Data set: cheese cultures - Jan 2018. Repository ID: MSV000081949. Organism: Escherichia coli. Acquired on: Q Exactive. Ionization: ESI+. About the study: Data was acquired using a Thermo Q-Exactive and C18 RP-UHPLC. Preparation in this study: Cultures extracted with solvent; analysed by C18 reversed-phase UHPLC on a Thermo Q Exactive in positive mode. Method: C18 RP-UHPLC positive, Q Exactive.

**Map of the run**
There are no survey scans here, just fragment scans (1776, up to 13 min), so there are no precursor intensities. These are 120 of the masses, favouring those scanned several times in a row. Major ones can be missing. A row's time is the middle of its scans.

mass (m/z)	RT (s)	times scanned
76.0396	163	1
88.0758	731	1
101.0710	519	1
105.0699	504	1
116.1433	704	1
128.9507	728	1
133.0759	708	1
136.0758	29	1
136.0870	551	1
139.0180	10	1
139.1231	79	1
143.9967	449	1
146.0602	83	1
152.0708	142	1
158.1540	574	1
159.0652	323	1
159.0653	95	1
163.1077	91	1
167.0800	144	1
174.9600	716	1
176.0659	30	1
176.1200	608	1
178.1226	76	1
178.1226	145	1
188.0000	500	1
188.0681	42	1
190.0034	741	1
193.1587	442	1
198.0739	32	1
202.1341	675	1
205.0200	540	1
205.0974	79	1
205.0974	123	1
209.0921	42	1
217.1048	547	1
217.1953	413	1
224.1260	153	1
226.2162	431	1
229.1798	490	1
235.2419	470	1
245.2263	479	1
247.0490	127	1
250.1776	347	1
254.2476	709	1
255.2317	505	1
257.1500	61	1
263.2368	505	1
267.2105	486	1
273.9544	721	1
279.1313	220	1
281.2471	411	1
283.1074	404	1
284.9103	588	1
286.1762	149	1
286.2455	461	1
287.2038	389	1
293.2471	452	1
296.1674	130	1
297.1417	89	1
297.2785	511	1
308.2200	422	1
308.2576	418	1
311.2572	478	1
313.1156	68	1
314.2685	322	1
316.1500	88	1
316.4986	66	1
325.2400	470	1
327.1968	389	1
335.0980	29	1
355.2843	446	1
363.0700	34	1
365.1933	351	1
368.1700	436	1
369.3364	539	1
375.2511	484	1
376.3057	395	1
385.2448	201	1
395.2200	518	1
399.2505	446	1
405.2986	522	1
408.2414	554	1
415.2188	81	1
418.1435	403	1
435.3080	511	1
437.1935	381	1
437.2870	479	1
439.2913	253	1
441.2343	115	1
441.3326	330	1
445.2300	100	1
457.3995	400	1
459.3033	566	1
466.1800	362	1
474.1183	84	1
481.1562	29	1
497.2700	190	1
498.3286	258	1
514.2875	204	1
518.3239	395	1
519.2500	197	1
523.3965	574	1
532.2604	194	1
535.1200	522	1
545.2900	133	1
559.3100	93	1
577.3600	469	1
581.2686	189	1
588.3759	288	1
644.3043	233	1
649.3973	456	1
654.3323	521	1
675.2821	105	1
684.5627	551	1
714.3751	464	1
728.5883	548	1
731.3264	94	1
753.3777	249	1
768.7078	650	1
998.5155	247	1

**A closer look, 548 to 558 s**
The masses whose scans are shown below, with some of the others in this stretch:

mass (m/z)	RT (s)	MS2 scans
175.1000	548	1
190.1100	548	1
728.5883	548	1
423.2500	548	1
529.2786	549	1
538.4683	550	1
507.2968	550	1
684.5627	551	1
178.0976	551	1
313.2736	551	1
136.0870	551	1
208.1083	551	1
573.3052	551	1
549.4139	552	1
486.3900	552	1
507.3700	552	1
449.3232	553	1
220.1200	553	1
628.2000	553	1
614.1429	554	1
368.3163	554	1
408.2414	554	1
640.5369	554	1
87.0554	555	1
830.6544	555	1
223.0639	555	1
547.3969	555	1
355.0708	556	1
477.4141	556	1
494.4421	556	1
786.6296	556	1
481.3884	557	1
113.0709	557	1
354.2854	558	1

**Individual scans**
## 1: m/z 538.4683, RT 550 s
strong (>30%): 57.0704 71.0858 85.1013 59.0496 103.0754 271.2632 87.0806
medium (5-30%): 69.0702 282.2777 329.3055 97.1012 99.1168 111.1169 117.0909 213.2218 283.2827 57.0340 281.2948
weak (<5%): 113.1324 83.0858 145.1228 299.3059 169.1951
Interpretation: [M+NH4]+ of C29H60O7; a weak lead is CCCCCCCCCCCCCOCC(C)OCC(C)OCC(C)OCC(C)OCCOCCO or something close to it. Confidence 0.51. Class: Organooxygen compounds.
Fragment ions:
- 57.0340 C3H5O+
- 57.0704 C4H9+
- 59.0496 C3H7O+
- 69.0702 C5H9+
- 71.0858 C5H11+
- 83.0858 C6H11+
- 85.1013 C6H13+
- 87.0806 C5H11O+
- 97.1012 C7H13+
- 99.1168 C7H15+
- 103.0754 C5H11O2+
- 111.1169 C8H15+
- 113.1324 C8H17+
- 117.0909 C6H13O2+
- 145.1228 C8H17O2+
- 213.2218 C14H29O+
- 271.2632 C17H35O2+

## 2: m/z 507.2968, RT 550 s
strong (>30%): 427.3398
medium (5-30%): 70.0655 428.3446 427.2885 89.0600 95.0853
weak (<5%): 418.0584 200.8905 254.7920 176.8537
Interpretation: Mass differences fit SO3 to 427.3398. Fragments with one fitting formula: 95.0853 C7H11+, 89.0600 C4H9O2+, 70.0655 C4H8N+.

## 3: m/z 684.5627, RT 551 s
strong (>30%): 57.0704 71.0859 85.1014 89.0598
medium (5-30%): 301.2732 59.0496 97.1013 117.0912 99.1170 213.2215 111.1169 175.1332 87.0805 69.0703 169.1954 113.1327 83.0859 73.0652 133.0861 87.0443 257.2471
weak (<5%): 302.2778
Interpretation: C36H78NO10+; most likely C36H74O10 as [M+NH4]+. No structure assigned. Confidence 0.96.
Possible structures for C36H74O10 [M+NH4]+ (probability):
- CCCCCCCCCCCCOCC(C)OCC(C)OCC(C)OCC(C)OCC(C)OCC(C)OCCOCCOCCO 0.23
- CCCCCCCCCCCCCCCCCCOCCOCCOCCOCCOCCOCCOCCOCCOCCO 0.06
- CCCCCCCCCCCCCCOCC(C)OCC(C)OCC(C)OCC(C)OCCOCCOCCOCCOCCO 0.04
- not listed 0.67
Fragment ions:
- 57.0704 C4H9+
- 59.0496 C3H7O+
- 69.0703 C5H9+
- 71.0859 C5H11+
- 73.0652 C4H9O+
- 83.0859 C6H11+
- 85.1014 C6H13+
- 87.0443 C4H7O2+
- 87.0805 C5H11O+
- 97.1013 C7H13+
- 99.1170 C7H15+
- 111.1169 C8H15+
- 113.1327 C8H17+
- 117.0912 C6H13O2+
- 169.1954 C12H25+
- 175.1332 C9H19O3+
- 213.2215 C14H29O+
- 257.2471 C16H33O2+
- 301.2732 C18H37O3+

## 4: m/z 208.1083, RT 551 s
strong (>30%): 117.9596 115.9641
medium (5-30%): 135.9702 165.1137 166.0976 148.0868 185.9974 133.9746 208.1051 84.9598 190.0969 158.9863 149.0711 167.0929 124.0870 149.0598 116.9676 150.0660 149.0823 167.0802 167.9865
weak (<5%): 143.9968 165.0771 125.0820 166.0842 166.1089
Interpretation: Composition C10H14N3O2+; not identified further. Another ion of the same compound would help confirm this. Much of the strong signal is not assigned to this ion.

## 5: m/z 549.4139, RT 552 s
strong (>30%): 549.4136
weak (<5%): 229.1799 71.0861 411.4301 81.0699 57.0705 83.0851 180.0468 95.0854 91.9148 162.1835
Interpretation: Best ion formula, uncertain: C33H57O6+. Confidence 0.67.
Fragment ions:
- 57.0705 C4H9+
- 71.0861 C5H11+
- 81.0699 C6H9+
- 83.0851 C6H11+
- 95.0854 C7H11+
- 229.1799 C13H25O3+
- 549.4136 precursor

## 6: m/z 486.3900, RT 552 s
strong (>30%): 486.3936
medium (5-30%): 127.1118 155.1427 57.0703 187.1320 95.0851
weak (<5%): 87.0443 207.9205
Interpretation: Candidate ion formulas, none certain: C26H52N3O5+ 0.63. Top candidate: [M+H]+ of C26H51N3O5. Under C26H52N3O5+: fragment formulas: 187.1320 C10H19O3+, 155.1427 C10H19O+, 127.1118 C8H15O+, 95.0851 C7H11+, 87.0443 C4H7O2+, 57.0703 C4H9+.

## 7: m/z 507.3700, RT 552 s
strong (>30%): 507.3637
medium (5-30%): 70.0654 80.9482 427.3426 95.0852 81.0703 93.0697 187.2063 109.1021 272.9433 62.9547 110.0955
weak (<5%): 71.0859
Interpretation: Fragments with one fitting formula: 95.0852 C7H11+, 93.0697 C7H9+, 81.0703 C6H9+, 71.0859 C5H11+, 70.0654 C4H8N+. Often a marker: 70.0654 (proline immonium); isomers are possible.

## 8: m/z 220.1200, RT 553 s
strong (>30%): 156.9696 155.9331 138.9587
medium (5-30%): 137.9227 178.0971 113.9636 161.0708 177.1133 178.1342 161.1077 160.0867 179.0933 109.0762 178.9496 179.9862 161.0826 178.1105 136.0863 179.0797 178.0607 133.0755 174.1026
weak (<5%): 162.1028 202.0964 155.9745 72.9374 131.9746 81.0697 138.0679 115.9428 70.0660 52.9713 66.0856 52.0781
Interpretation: Fragments with one fitting formula: 174.1026 C10H12N3+, 161.1077 C10H13N2+, 160.0867 C9H10N3+, 136.0863 C7H10N3+, 133.0755 C8H9N2+, 109.0762 C6H9N2+.

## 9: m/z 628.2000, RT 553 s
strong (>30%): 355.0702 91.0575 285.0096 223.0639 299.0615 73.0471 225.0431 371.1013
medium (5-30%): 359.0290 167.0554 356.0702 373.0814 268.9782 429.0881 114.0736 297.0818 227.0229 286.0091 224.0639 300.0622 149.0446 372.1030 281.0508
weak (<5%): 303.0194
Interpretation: Reads as siloxane background ion. Confidence 0.95.

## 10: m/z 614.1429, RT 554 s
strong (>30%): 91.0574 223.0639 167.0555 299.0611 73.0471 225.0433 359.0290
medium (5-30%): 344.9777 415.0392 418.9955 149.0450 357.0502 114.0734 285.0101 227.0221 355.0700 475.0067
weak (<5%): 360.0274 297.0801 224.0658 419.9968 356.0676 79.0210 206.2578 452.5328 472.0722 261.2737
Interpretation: Reads as siloxane background ion. Confidence 0.95.

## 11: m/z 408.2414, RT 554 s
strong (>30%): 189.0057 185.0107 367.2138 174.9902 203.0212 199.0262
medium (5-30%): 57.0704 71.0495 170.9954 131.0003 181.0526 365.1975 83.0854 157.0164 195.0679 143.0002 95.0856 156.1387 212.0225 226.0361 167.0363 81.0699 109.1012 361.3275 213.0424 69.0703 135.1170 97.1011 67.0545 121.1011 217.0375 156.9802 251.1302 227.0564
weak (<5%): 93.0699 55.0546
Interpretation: Candidate ion formulas, none certain: C19H38NO6S+ 0.18. Fragments with one fitting formula: 156.1387 C9H18NO+, 135.1170 C10H15+, 121.1011 C9H13+, 109.1012 C8H13+, 97.1011 C7H13+, 95.0856 C7H11+, 83.0854 C6H11+, 81.0699 C6H9+, 71.0495 C4H7O+, 69.0703 C5H9+, 67.0545 C5H7+, 57.0704 C4H9+.

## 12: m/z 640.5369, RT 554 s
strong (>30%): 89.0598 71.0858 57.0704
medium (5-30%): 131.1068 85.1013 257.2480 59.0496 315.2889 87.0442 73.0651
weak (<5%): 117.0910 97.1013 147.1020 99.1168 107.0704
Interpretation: C34H74NO9+; most likely C34H70O9 as [M+NH4]+. No structure assigned. Confidence 0.92. Class: Organooxygen compounds.
Possible structures for C34H70O9 [M+NH4]+ (probability):
- CCCCCCCCCCCCOCC(C)OCC(C)OCC(C)OCC(C)OCC(C)OCC(C)OCCOCCO 0.24
- CCCCCCCCCCCCCOCC(C)OCC(C)OCC(C)OCC(C)OCC(C)OCCOCCOCCO 0.04
- not listed 0.72
Fragment ions:
- 57.0704 C4H9+
- 59.0496 C3H7O+
- 71.0858 C5H11+
- 73.0651 C4H9O+
- 85.1013 C6H13+
- 87.0442 C4H7O2+
- 117.0910 C6H13O2+
- 131.1068 C7H15O2+
- 257.2480 C16H33O2+
- 315.2889 C19H39O3+

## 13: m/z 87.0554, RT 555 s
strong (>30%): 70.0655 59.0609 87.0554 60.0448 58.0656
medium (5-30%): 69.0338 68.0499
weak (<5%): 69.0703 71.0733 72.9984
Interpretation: C3H7N2O+; most likely C3H6N2O as [M+H]+. No structure assigned.

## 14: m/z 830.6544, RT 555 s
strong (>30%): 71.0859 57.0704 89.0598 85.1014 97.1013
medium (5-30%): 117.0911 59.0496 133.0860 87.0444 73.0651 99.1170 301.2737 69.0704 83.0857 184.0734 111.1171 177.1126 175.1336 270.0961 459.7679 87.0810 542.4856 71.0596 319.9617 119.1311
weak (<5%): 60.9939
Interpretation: Best ion formula, uncertain: C43H92NO13+. Confidence 0.61.
Fragment ions:
- 57.0704 C4H9+
- 59.0496 C3H7O+
- 69.0704 C5H9+
- 71.0859 C5H11+
- 73.0651 C4H9O+
- 83.0857 C6H11+
- 85.1014 C6H13+
- 87.0444 C4H7O2+
- 87.0810 C5H11O+
- 89.0598 C4H9O2+
- 97.1013 C7H13+
- 99.1170 C7H15+
- 111.1171 C8H15+
- 117.0911 C6H13O2+
- 133.0860 C6H13O3+
- 175.1336 C9H19O3+
- 177.1126 C8H17O4+
- 270.0961 C12H16NO6+
- 301.2737 C18H37O3+

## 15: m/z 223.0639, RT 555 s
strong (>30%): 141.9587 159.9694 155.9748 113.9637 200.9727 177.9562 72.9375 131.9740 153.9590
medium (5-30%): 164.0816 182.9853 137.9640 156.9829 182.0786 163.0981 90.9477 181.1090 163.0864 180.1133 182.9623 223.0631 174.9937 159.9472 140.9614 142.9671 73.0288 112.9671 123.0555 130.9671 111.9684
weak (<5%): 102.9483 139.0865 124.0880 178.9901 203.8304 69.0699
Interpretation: Reads as inorganic or metal-containing ion. Confidence 0.80.

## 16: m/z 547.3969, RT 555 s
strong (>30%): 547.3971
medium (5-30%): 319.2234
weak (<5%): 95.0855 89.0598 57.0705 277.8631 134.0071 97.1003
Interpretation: Best ion formula, uncertain: C31H56NaO6+.
Fragment ions:
- 57.0705 C4H9+
- 95.0855 C7H11+
- 97.1003 C7H13+
- 319.2234 C18H32NaO3+
- 547.3971 precursor

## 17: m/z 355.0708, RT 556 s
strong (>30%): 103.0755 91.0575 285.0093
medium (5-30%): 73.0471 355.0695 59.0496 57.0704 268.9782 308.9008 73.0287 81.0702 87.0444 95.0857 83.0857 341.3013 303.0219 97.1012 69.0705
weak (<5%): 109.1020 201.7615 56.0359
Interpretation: Reads as siloxane background ion. A better scan would help confirm this. Confidence 0.93.

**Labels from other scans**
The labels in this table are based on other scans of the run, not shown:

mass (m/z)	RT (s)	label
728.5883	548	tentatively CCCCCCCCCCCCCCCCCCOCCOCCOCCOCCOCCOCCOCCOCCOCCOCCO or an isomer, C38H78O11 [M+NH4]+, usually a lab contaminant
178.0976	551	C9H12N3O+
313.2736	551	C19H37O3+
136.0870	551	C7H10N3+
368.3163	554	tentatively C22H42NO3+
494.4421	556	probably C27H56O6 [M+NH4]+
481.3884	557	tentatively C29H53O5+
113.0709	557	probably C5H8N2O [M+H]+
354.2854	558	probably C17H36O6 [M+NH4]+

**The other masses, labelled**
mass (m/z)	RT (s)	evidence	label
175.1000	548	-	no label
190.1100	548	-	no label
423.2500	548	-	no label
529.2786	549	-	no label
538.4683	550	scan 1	tentatively CCCCCCCCCCCCCOCC(C)OCC(C)OCC(C)OCC(C)OCCOCCO or an isomer, C29H60O7 [M+NH4]+, usually a lab contaminant
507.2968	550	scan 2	no label
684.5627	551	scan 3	probably C36H74O10 [M+NH4]+
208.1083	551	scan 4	probably C10H14N3O2+ (the spectrum may be mixed)
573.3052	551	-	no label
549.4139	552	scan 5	tentatively C33H57O6+
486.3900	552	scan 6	no label
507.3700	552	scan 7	no label
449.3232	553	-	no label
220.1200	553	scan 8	no label
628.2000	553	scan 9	probably a siloxane background ion
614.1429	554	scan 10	probably a siloxane background ion
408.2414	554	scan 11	no label
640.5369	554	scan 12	probably C34H70O9 [M+NH4]+
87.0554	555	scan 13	probably C3H6N2O [M+H]+
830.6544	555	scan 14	tentatively C43H92NO13+
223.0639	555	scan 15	probably an inorganic or metal-containing ion
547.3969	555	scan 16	tentatively C31H56NaO6+
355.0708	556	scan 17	probably a siloxane background ion
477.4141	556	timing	probably [M+H]+ of the molecule that gives 494.4421 (C27H56O6)
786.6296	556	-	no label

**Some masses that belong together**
- At 556 s, 2 masses probably come from one molecule, C27H56O6: 494.4421 [M+NH4]+ and 477.4141 [M+H]+.